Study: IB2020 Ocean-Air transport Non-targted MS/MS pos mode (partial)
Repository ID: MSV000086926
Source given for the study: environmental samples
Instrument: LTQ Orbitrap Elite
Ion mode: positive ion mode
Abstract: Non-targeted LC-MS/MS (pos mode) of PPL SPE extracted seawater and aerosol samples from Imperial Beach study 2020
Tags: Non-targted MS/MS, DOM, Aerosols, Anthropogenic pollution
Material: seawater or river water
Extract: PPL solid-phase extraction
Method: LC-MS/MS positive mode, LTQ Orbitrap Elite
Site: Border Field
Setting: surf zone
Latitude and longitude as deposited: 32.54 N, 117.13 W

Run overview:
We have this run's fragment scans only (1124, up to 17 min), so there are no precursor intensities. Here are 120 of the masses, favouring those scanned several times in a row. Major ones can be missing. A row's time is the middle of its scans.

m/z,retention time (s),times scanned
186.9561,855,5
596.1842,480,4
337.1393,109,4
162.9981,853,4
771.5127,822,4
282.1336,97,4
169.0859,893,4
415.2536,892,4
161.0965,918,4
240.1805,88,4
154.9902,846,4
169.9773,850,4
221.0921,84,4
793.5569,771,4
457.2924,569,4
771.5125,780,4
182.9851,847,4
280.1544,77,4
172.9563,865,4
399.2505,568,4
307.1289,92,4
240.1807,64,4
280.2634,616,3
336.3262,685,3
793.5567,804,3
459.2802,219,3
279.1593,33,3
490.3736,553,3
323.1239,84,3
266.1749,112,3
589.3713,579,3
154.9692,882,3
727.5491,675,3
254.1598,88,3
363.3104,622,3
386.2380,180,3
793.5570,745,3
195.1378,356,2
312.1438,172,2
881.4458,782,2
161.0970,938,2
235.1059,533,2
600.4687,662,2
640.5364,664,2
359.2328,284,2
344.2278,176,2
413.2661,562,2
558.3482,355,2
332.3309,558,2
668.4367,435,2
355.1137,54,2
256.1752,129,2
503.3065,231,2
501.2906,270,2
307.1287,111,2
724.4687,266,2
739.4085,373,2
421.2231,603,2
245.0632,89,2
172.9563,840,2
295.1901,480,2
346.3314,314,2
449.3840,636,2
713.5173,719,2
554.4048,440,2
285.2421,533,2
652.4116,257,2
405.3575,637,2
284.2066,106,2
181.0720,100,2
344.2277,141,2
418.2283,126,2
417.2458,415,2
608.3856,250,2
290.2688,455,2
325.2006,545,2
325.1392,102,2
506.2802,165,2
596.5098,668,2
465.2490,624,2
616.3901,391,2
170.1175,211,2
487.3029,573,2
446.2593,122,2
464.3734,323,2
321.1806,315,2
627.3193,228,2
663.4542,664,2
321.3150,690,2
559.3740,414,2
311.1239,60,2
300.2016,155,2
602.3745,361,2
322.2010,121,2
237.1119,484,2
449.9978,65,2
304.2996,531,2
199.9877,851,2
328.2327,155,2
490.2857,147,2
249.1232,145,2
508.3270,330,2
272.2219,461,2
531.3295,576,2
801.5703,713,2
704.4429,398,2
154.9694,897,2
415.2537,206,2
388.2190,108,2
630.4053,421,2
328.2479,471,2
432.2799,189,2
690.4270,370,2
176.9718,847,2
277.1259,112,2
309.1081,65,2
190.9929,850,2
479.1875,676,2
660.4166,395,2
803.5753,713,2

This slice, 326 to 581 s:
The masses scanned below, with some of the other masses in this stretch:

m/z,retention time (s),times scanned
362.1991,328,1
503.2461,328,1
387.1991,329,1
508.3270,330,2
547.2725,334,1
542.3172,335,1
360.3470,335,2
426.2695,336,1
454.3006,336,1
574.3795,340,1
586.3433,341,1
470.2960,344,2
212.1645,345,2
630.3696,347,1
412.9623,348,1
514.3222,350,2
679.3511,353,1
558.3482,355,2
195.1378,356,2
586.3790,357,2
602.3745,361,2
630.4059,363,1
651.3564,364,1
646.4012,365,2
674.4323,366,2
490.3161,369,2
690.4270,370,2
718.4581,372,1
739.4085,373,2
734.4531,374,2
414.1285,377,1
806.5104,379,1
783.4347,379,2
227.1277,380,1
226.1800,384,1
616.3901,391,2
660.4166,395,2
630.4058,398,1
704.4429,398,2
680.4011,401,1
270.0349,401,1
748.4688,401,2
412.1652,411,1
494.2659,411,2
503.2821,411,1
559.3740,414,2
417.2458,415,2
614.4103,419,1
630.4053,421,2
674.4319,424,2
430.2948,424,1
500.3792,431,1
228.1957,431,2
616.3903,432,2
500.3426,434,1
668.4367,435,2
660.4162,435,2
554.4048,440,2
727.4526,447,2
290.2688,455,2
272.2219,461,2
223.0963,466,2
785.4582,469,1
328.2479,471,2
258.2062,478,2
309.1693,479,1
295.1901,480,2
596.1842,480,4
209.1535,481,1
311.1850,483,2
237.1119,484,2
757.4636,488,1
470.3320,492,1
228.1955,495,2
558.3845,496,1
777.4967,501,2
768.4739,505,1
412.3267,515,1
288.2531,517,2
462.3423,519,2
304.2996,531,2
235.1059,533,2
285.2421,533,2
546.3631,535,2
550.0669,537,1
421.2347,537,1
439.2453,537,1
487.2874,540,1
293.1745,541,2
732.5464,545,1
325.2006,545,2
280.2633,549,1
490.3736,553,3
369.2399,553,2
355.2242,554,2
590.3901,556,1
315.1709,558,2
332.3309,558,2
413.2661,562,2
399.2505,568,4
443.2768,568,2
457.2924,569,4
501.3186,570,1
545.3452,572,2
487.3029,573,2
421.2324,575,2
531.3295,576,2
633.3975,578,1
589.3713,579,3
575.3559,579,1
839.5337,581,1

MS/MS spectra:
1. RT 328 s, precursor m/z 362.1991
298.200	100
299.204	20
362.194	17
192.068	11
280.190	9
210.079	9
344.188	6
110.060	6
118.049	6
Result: Tentative composition C17H32NO5S+. A better scan would help confirm this. Estimated probability 0.79.
Annotated peaks:
  110.060 C6H8NO+
  118.049 C4H8NO3+
  192.068 C7H14NO3S+
  210.079 C7H16NO4S+
  280.190 C16H26NO3+
  298.200 C16H28NO4+
  344.188 C17H30NO4S+
  362.194 C17H32NO5S+ precursor

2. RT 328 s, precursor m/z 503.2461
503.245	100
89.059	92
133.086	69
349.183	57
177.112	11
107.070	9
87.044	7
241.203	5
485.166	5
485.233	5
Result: Low-mass fragments fit 107.070 C4H11O3+, 89.059 C4H9O2+, 87.044 C4H7O2+. Commonly read as 89.059 (polyethylene glycol unit), though other structures fit.

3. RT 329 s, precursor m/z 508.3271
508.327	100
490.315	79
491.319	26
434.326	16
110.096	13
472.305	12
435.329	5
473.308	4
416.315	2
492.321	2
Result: Ion C28H46NO7+, likely [M+H]+ of C28H45NO7; structure open. Estimated probability 0.82.
Annotated peaks:
  110.096 C7H12N+
  434.326 C26H44NO4+
  472.305 C28H42NO5+
  490.315 C28H44NO6+
  508.327 C28H46NO7+ precursor

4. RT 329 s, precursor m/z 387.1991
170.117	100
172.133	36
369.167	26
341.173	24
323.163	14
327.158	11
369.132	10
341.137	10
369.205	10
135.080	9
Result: Low-mass fragments fit 172.133 C9H18NO2+, 170.117 C9H16NO2+, 135.080 C9H11O+.

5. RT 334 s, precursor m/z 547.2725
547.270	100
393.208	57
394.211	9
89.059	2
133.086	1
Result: Tentative composition C24H44NaO12+. Estimated probability 0.76.
Annotated peaks:
  393.208 C16H34NaO9+
  547.270 C24H44NaO12+ precursor

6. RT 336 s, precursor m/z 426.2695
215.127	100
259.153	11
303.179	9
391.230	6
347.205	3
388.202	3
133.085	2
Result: Ion C19H40NO9+, likely [M+NH4]+ of C19H36O9; structure open. Estimated probability 0.85.
Ranked candidates for C19H36O9 [M+NH4]+:
  O=C(O)CCCCCCCC(=O)OCCOCCOCCOCCOCCO (in silico), p=0.21
  none of these, p=0.79
Annotated peaks:
  215.127 C11H19O4+
  391.230 C19H35O8+

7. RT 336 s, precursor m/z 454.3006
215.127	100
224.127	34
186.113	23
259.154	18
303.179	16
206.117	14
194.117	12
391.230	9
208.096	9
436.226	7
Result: Tentative composition C21H44NO9+. Estimated probability 0.51.
Annotated peaks:
  186.113 C9H16NO3+
  194.117 C11H16NO2+
  206.117 C12H16NO2+
  208.096 C11H14NO3+
  215.127 C11H19O4+
  224.127 C12H18NO3+
  391.230 C19H35O8+

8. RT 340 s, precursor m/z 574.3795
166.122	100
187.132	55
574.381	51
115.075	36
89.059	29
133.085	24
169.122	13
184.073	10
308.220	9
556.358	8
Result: Low-mass fragments fit 169.122 C10H17O2+, 166.122 C10H16NO+, 115.075 C6H11O2+, 89.059 C4H9O2+. Commonly read as 89.059 (polyethylene glycol unit), though other structures fit.

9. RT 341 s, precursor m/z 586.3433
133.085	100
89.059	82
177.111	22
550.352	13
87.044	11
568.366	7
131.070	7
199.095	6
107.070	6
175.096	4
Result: Ion C26H52NO13+, likely [M+NH4]+ of C26H48O13; structure open. Estimated probability 0.77.
Annotated peaks:
  87.044 C4H7O2+
  89.059 C4H9O2+
  107.070 C4H11O3+
  131.070 C6H11O3+
  177.111 C8H17O4+
  199.095 C10H15O4+

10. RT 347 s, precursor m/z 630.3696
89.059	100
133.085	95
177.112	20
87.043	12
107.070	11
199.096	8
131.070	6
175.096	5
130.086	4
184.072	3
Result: Tentative composition C28H56NO14+. Estimated probability 0.64.
Annotated peaks:
  87.043 C4H7O2+
  89.059 C4H9O2+
  107.070 C4H11O3+
  131.070 C6H11O3+
  175.096 C8H15O4+
  177.112 C8H17O4+
  199.096 C10H15O4+

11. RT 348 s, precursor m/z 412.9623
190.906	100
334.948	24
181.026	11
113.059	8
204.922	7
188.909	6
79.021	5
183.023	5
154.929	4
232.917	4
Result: Likely inorganic or metal-containing ion. Estimated probability 0.80.

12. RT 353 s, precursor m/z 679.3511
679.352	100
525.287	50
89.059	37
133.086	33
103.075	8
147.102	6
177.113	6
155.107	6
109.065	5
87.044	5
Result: Low-mass fragments fit 109.065 C7H9O+, 103.075 C5H11O2+, 89.059 C4H9O2+, 87.044 C4H7O2+. Commonly read as 89.059 (polyethylene glycol unit), though other structures fit.

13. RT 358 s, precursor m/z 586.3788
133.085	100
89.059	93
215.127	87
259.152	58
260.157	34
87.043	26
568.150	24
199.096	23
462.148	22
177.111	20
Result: Ion C27H56NO12+, likely [M+NH4]+ of C27H52O12; structure open. A better scan would help confirm this. Estimated probability 0.74.
Annotated peaks:
  87.043 C4H7O2+
  89.059 C4H9O2+
  177.111 C8H17O4+
  199.096 C10H15O4+
  215.127 C11H19O4+
  259.152 C13H23O5+

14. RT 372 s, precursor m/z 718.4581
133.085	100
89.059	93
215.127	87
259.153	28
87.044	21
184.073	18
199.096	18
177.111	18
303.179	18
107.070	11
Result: Ion C33H68NO15+, likely [M+NH4]+ of C33H64O15; structure open. Estimated probability 0.88.
Annotated peaks:
  87.044 C4H7O2+
  89.059 C4H9O2+
  107.070 C4H11O3+
  177.111 C8H17O4+
  199.096 C10H15O4+
  215.127 C11H19O4+
  259.153 C13H23O5+
  303.179 C15H27O6+

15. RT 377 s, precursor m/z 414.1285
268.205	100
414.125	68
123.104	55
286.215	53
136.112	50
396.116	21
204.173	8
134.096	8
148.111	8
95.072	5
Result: Losses from the precursor: H2O to 396.116. Low-mass fragments fit 148.111 C10H14N+, 136.112 C9H14N+, 134.096 C9H12N+.

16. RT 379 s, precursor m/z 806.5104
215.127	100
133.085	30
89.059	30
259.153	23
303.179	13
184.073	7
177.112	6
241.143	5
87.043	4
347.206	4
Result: Tentative composition C37H76NO17+. Estimated probability 0.68.
Annotated peaks:
  87.043 C4H7O2+
  89.059 C4H9O2+
  177.112 C8H17O4+
  215.127 C11H19O4+
  241.143 C13H21O4+
  259.153 C13H23O5+
  303.179 C15H27O6+
  347.206 C17H31O7+

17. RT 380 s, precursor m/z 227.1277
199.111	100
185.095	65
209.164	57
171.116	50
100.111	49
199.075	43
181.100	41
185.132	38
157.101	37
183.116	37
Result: Tentative composition C12H19O4+. The call may need more than this one scan.

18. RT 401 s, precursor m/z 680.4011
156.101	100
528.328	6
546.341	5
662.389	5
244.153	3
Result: Tentative composition C36H58NO11+. Estimated probability 0.61.
Annotated peaks:
  156.101 C8H14NO2+
  528.328 C31H46NO6+
  546.341 C31H48NO7+
  662.389 C36H56NO10+

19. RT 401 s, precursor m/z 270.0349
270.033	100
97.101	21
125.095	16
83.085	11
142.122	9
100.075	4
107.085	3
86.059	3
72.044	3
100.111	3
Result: Tentative formulas, best first: C12H13ClNO2S+, score 0.89. Top candidate: [M+H]+ of C12H12ClNO2S. Assuming C12H13ClNO2S+: fragment formulas: 107.085 C8H11+, 100.075 C5H10NO+, 86.059 C4H8NO+, 83.085 C6H11+, 72.044 C3H6NO+.

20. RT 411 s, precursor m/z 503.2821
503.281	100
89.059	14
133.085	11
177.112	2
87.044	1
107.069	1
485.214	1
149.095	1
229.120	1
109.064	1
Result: Tentative composition C23H44NaO10+. This ion alone may not settle the call. Estimated probability 0.71.
Annotated peaks:
  87.044 C4H7O2+
  89.059 C4H9O2+
  107.069 C4H11O3+
  109.064 C7H9O+
  149.095 C10H13O+
  177.112 C8H17O4+
  503.281 C23H44NaO10+ precursor

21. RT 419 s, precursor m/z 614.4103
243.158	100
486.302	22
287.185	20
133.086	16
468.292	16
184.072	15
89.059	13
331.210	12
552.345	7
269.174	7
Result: Ion C29H60NO12+, likely [M+NH4]+ of C29H56O12; structure open. Estimated probability 0.72.
Annotated peaks:
  89.059 C4H9O2+
  243.158 C13H23O4+
  269.174 C15H25O4+
  287.185 C15H27O5+
  331.210 C17H31O6+

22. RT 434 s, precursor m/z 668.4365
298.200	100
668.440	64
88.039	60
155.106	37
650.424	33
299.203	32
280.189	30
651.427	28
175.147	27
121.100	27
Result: Losses from the precursor: H2O to 650.424. Low-mass fragments fit 155.106 C9H15O2+, 121.100 C9H13+, 88.039 C3H6NO2+.

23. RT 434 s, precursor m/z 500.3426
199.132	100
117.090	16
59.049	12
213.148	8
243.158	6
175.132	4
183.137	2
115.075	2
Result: Tentative composition C23H50NO10+. The call may need more than this one scan. Estimated probability 0.55.
Annotated peaks:
  59.049 C3H7O+
  117.090 C6H13O2+
  199.132 C11H19O3+
  213.148 C12H21O3+
  243.158 C13H23O4+

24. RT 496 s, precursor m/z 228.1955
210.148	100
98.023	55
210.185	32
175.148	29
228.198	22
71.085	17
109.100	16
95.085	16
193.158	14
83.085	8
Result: Ion C13H26NO2+, likely [M+H]+ of C13H25NO2; structure open.

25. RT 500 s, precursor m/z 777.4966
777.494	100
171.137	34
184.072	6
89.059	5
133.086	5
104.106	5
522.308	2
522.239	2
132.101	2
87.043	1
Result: Low-mass fragments fit 171.137 C10H19O2+, 104.106 C5H14NO+, 89.059 C4H9O2+. Commonly read as 89.059 (polyethylene glycol unit), though other structures fit.

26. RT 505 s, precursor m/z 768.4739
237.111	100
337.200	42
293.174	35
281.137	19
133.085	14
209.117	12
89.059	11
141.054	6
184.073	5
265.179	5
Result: Low-mass fragments fit 141.054 C7H9O3+, 89.059 C4H9O2+.

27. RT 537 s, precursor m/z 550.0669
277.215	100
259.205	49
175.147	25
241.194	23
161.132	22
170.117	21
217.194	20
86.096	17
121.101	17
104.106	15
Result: Low-mass fragments fit 170.117 C9H16NO2+, 161.132 C12H17+, 121.101 C9H13+, 104.106 C5H14NO+, 86.096 C5H12N+. Commonly read as 104.106 (choline), though other structures fit.

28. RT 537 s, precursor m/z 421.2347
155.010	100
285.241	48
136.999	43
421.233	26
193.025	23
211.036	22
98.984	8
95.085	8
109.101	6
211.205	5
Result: Probably LPG 14:0, C20H41O9P, as [M+H-2H2O]+. Estimated probability 0.75.
Annotated peaks:
  95.085 C7H11+
  98.984 H4O4P+
  109.101 C8H13+
  136.999 C3H6O4P+
  155.010 C3H8O5P+
  193.025 C6H10O5P+
  211.036 C6H12O6P+
  211.205 C14H27O+
  285.241 C17H33O3+
  421.233 C20H38O7P+ precursor

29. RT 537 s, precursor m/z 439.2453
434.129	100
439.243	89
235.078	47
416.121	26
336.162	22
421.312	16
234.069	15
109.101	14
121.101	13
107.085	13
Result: Tentative composition C20H40O8P+. This ion alone may not settle the call.

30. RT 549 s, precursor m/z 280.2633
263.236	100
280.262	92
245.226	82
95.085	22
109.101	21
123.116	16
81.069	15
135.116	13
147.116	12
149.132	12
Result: A weak lead: FA 18:2 amide, C18H33NO, [M+H]+. Estimated probability 0.67.
Annotated peaks:
  81.069 C6H9+
  95.085 C7H11+
  109.101 C8H13+
  123.116 C9H15+
  135.116 C10H15+
  147.116 C11H15+
  149.132 C11H17+
  245.226 C18H29+
  263.236 C18H31O+
  280.262 C18H34NO+ precursor

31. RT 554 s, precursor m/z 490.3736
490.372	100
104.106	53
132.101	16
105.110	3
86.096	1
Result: [M+H]+ of C26H51NO7; probably LDGCC 16:0, CCCCCCCCCCCCCCCC(=O)OCC(O)COC(OCC[N+](C)(C)C)C(=O)[O-] or a near isomer. Estimated probability 0.84.
Annotated peaks:
  104.106 C5H14NO+
  132.101 C6H14NO2+
  490.372 C26H52NO7+ precursor

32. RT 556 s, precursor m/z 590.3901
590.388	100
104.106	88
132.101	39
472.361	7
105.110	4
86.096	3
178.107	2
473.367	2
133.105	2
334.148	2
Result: Tentative formulas, best first: C30H56NO10+, score 0.75. Low-mass fragments fit 132.101 C6H14NO2+, 104.106 C5H14NO+. Commonly read as 104.106 (choline), though other structures fit.

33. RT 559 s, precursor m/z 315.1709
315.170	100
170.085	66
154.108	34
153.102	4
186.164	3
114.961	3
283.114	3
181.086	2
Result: Low-mass fragments fit 154.108 C6H12N5+, 153.102 C8H13N2O+.

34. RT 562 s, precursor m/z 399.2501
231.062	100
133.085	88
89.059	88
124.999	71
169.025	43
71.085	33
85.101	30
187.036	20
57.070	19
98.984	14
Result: Tentatively 2-[2-(2-dodecoxyethoxy)ethoxy]ethyl dihydrogen phosphate, CCCCCCCCCCCCOCCOCCOCCOP(=O)(O)O or a related isomer (C18H39O7P, [M+H]+). Estimated probability 0.51. Class: Organic phosphoric acids and derivatives.
Ranked candidates for C18H39O7P [M+H]+:
  2-[2-(2-dodecoxyethoxy)ethoxy]ethyl dihydrogen phosphate, CCCCCCCCCCCCOCCOCCOCCOP(=O)(O)O, p=0.39
  none of these, p=0.61
Annotated peaks:
  57.070 C4H9+
  71.085 C5H11+
  85.101 C6H13+
  89.059 C4H9O2+
  98.984 H4O4P+
  124.999 C2H6O4P+
  169.025 C4H10O5P+
  187.036 C4H12O6P+
  231.062 C6H16O7P+

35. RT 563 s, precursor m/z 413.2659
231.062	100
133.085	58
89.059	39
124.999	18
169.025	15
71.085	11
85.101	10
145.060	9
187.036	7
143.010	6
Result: Tentatively 2-[2-(2-tridecoxyethoxy)ethoxy]ethyl dihydrogen phosphate, CCCCCCCCCCCCCOCCOCCOCCOP(=O)(O)O or a related isomer (C19H41O7P, [M+H]+). Estimated probability 0.51. Class: Organic phosphoric acids and derivatives.
Ranked candidates for C19H41O7P [M+H]+:
  2-[2-(2-tridecoxyethoxy)ethoxy]ethyl dihydrogen phosphate, CCCCCCCCCCCCCOCCOCCOCCOP(=O)(O)O, p=0.37
  CC(C)CCCCCCCCCCOCCOCCOCCOP(=O)(O)O, p=0.23
  CCCCCCCCCCCCCOP(=O)(O)OCCOCCOCCO, p=0.03
  none of these, p=0.37
Annotated peaks:
  71.085 C5H11+
  85.101 C6H13+
  89.059 C4H9O2+
  124.999 C2H6O4P+
  143.010 C2H8O5P+
  169.025 C4H10O5P+
  187.036 C4H12O6P+
  231.062 C6H16O7P+

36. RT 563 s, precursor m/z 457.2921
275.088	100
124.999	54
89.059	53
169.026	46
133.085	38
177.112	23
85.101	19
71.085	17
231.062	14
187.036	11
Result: Tentatively CCCCCCCCCCCCCOCCOCCOCCOCCOP(=O)(O)O or a related isomer (C21H45O8P, [M+H]+). Estimated probability 0.51. Class: Organic phosphoric acids and derivatives.
Ranked candidates for C21H45O8P [M+H]+:
  CCCCCCCCCCCCCOCCOCCOCCOCCOP(=O)(O)O, p=0.32
  CC(C)CCCCCCCCCCOCCOCCOCCOCCOP(=O)(O)O (in silico), p=0.03
  none of these, p=0.65
Annotated peaks:
  71.085 C5H11+
  85.101 C6H13+
  89.059 C4H9O2+
  124.999 C2H6O4P+
  169.026 C4H10O5P+
  177.112 C8H17O4+
  187.036 C4H12O6P+
  231.062 C6H16O7P+
  275.088 C8H20O8P+

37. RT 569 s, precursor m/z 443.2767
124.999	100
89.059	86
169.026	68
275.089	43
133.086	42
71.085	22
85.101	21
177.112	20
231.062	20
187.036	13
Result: Tentatively CCCCCCCCCCCCOCCOCCOCCOCCOP(=O)(O)O or a related isomer (C20H43O8P, [M+H]+). Estimated probability 0.65. Class: Organic phosphoric acids and derivatives.
Annotated peaks:
  71.085 C5H11+
  85.101 C6H13+
  89.059 C4H9O2+
  124.999 C2H6O4P+
  169.026 C4H10O5P+
  177.112 C8H17O4+
  187.036 C4H12O6P+
  231.062 C6H16O7P+
  275.089 C8H20O8P+

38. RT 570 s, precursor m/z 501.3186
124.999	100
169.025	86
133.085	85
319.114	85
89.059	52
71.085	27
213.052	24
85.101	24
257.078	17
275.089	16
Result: Tentatively CCCCCCCCCCCCCOCCOCCOCCOCCOCCOP(=O)(O)O or a related isomer (C23H49O9P, [M+H]+). Estimated probability 0.51. Class: Organic phosphoric acids and derivatives.
Ranked candidates for C23H49O9P [M+H]+:
  CCCCCCCCCCCCCOCCOCCOCCOCCOCCOP(=O)(O)O, p=0.21
  none of these, p=0.79
Annotated peaks:
  71.085 C5H11+
  85.101 C6H13+
  89.059 C4H9O2+
  124.999 C2H6O4P+
  169.025 C4H10O5P+
  213.052 C6H14O6P+
  257.078 C8H18O7P+
  275.089 C8H20O8P+
  319.114 C10H24O9P+

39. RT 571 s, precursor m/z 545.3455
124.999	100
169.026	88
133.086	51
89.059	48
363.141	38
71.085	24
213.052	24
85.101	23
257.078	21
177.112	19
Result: Tentatively CCCCCCCCCCCCCOCCOCCOCCOCCOCCOCCOP(=O)(O)O or a related isomer (C25H53O10P, [M+H]+). Estimated probability 0.51. Class: Organic phosphoric acids and derivatives.
Ranked candidates for C25H53O10P [M+H]+:
  CCCCCCCCCCCCCOCCOCCOCCOCCOCCOCCOP(=O)(O)O, p=0.18
  CC(C)CCCCCCCCCCOCCOCCOCCOCCOCCOCCOP(=O)(O)O, p=0.08
  none of these, p=0.74
Annotated peaks:
  71.085 C5H11+
  85.101 C6H13+
  89.059 C4H9O2+
  124.999 C2H6O4P+
  169.026 C4H10O5P+
  177.112 C8H17O4+
  213.052 C6H14O6P+
  257.078 C8H18O7P+
  363.141 C12H28O10P+

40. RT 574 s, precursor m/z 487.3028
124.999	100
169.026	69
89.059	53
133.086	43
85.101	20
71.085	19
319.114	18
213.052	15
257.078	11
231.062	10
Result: Tentatively CCCCCCCCCCCCOCCOCCOCCOCCOCCOP(=O)(O)O or a related isomer (C22H47O9P, [M+H]+). Estimated probability 0.66. Class: Organic phosphoric acids and derivatives.
Annotated peaks:
  71.085 C5H11+
  85.101 C6H13+
  89.059 C4H9O2+
  124.999 C2H6O4P+
  169.026 C4H10O5P+
  213.052 C6H14O6P+
  231.062 C6H16O7P+
  257.078 C8H18O7P+
  319.114 C10H24O9P+

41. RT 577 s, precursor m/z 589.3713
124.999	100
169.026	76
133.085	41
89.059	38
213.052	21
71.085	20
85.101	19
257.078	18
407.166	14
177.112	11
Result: Ion C27H58O11P+, likely [M+H]+ of C27H57O11P; structure open. Estimated probability 0.80. Class: Organic phosphoric acids and derivatives.
Ranked candidates for C27H57O11P [M+H]+:
  CCCCCCCCCCCCCOCCOCCOCCOCCOCCOCCOCCOP(=O)(O)O (in silico), p=0.06
  CC(C)CCCCCCCCCCOCCOCCOCCOCCOCCOCCOCCOP(=O)(O)O (in silico), p=0.04
  none of these, p=0.90
Annotated peaks:
  71.085 C5H11+
  85.101 C6H13+
  89.059 C4H9O2+
  124.999 C2H6O4P+
  169.026 C4H10O5P+
  177.112 C8H17O4+
  213.052 C6H14O6P+
  257.078 C8H18O7P+
  407.166 C14H32O11P+

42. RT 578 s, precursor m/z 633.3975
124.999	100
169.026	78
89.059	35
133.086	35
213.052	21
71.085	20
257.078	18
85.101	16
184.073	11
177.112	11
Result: Tentative formulas, best first: C34H58NaO9+, score 0.13. Low-mass fragments fit 89.059 C4H9O2+, 85.101 C6H13+, 71.085 C5H11+. Commonly read as 89.059 (polyethylene glycol unit), though other structures fit.

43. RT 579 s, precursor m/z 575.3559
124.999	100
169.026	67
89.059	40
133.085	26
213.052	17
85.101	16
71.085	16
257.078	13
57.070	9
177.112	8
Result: Low-mass fragments fit 89.059 C4H9O2+, 85.101 C6H13+, 71.085 C5H11+, 57.070 C4H9+. Commonly read as 89.059 (polyethylene glycol unit), though other structures fit.

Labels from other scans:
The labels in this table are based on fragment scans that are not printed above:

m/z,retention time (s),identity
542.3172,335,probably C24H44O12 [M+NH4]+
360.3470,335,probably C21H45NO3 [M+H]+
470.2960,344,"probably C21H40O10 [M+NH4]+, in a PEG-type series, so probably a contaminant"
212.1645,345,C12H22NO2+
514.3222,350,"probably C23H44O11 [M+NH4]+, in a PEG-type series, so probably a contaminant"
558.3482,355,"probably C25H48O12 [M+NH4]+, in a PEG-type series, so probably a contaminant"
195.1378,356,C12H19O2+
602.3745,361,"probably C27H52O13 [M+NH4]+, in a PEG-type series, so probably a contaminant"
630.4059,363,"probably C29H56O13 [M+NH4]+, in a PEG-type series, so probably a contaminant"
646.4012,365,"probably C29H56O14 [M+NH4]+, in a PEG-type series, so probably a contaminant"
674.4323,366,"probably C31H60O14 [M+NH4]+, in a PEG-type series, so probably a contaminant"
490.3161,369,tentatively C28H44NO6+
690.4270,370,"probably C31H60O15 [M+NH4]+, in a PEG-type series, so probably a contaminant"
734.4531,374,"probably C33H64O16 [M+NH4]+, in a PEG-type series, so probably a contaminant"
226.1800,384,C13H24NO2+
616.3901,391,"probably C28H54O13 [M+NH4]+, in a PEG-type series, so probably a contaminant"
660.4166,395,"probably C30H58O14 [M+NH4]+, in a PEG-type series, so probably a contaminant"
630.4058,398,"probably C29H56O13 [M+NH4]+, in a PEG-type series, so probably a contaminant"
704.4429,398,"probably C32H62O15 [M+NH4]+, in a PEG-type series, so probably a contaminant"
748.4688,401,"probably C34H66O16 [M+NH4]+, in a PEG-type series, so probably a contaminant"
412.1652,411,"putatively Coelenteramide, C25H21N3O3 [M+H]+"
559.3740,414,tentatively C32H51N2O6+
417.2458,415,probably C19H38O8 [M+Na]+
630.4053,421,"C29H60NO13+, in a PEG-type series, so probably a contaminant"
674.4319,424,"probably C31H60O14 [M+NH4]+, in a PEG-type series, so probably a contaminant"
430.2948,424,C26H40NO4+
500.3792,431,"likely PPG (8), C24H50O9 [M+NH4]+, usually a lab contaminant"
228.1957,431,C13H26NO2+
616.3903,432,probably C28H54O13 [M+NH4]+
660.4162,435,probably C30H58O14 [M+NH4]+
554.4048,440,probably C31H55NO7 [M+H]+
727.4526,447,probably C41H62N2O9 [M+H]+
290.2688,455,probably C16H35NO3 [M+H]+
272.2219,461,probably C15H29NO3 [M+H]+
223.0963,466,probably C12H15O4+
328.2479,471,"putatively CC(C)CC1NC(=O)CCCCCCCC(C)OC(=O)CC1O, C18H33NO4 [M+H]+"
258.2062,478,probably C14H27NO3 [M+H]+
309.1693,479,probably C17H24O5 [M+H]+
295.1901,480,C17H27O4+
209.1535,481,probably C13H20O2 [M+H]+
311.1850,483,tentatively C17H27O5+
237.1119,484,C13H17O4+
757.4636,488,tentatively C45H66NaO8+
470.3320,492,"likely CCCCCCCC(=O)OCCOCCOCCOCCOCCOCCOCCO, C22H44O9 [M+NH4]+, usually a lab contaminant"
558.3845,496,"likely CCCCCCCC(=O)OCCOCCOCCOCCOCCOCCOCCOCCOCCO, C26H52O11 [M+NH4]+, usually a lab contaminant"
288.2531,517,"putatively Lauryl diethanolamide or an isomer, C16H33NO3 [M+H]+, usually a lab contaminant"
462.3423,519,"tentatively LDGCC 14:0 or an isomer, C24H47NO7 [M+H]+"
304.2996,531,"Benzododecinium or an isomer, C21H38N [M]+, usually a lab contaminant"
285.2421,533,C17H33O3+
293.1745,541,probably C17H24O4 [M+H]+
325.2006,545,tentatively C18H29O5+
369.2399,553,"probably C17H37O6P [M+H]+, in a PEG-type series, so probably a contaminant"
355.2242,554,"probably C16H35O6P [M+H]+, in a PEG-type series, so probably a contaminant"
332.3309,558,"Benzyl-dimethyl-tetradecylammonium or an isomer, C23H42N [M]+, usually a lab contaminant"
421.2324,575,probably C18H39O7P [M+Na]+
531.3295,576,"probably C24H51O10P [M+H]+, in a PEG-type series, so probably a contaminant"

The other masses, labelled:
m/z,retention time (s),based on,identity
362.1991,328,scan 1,tentatively C17H32NO5S+
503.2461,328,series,"probably an ethoxylated polymer, one of a series with steps of C2H4O"
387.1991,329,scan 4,unknown
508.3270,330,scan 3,probably C28H45NO7 [M+H]+
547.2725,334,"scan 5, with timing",probably [M+Na]+ of the molecule that gives 542.3172 (C24H44O12)
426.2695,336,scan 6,"probably C19H36O9 [M+NH4]+, in a PEG-type series, so probably a contaminant"
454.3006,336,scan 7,tentatively C21H44NO9+
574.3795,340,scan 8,unknown
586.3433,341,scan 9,probably C26H48O13 [M+NH4]+
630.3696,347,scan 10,tentatively C28H56NO14+
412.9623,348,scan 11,probably an inorganic or metal-containing ion
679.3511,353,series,"probably an ethoxylated polymer, one of a series with steps of C2H4O"
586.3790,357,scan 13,"probably C27H52O12 [M+NH4]+, in a PEG-type series, so probably a contaminant"
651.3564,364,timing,"probably [M+Na]+ of the molecule that gives 646.4012 (C29H56O14), in a PEG-type series, so probably a contaminant"
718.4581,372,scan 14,"probably C33H64O15 [M+NH4]+, in a PEG-type series, so probably a contaminant"
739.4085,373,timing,"probably [M+Na]+ of the molecule that gives 734.4531 (C33H64O16), in a PEG-type series, so probably a contaminant"
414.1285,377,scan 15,unknown
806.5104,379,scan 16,tentatively C37H76NO17+
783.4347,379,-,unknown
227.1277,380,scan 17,tentatively C12H19O4+
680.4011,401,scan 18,tentatively C36H58NO11+
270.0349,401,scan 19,unknown
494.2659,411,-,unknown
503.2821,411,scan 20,tentatively C23H44NaO10+
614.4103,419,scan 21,probably C29H56O12 [M+NH4]+
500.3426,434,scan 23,tentatively C23H50NO10+
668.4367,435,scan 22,unknown
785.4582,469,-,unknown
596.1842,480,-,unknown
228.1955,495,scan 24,probably C13H25NO2 [M+H]+
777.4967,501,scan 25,unknown
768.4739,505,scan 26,unknown
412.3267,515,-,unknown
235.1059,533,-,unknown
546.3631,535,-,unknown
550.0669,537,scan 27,unknown
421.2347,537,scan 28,"likely LPG 14:0, C20H41O9P [M+H-2H2O]+"
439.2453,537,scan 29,tentatively C20H40O8P+
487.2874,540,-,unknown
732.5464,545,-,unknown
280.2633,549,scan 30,"tentatively FA 18:2 amide, C18H33NO [M+H]+, usually a lab contaminant"
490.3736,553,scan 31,"likely LDGCC 16:0 or an isomer, C26H51NO7 [M+H]+"
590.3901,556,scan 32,unknown
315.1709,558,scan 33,unknown
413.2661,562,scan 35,"tentatively 2-[2-(2-tridecoxyethoxy)ethoxy]ethyl dihydrogen phosphate or an isomer, C19H41O7P [M+H]+, usually a lab contaminant"
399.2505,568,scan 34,"tentatively 2-[2-(2-dodecoxyethoxy)ethoxy]ethyl dihydrogen phosphate or an isomer, C18H39O7P [M+H]+, usually a lab contaminant"
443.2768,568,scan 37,"tentatively CCCCCCCCCCCCOCCOCCOCCOCCOP(=O)(O)O or an isomer, C20H43O8P [M+H]+, usually a lab contaminant"
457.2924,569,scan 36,"tentatively CCCCCCCCCCCCCOCCOCCOCCOCCOP(=O)(O)O or an isomer, C21H45O8P [M+H]+, usually a lab contaminant"
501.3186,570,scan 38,"tentatively CCCCCCCCCCCCCOCCOCCOCCOCCOCCOP(=O)(O)O or an isomer, C23H49O9P [M+H]+, usually a lab contaminant"
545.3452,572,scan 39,"tentatively CCCCCCCCCCCCCOCCOCCOCCOCCOCCOCCOP(=O)(O)O or an isomer, C25H53O10P [M+H]+, usually a lab contaminant"
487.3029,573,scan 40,"tentatively CCCCCCCCCCCCOCCOCCOCCOCCOCCOP(=O)(O)O or an isomer, C22H47O9P [M+H]+, usually a lab contaminant"
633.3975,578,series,"probably an ethoxylated polymer, one of a series with steps of C2H4O"
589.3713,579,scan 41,"probably C27H57O11P [M+H]+, in a PEG-type series, so probably a contaminant"
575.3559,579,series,"probably an ethoxylated polymer, one of a series with steps of C2H4O"
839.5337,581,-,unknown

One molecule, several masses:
- At 335 s, 2 masses probably come from one molecule, C24H44O12: 542.3172 [M+NH4]+ and 547.2725 [M+Na]+.
- At 365 s, 2 masses probably come from one molecule, C29H56O14, in a PEG-type series, so probably a contaminant: 646.4012 [M+NH4]+ and 651.3564 [M+Na]+.
- At 374 s, 2 masses probably come from one molecule, C33H64O16, in a PEG-type series, so probably a contaminant: 734.4531 [M+NH4]+ and 739.4085 [M+Na]+.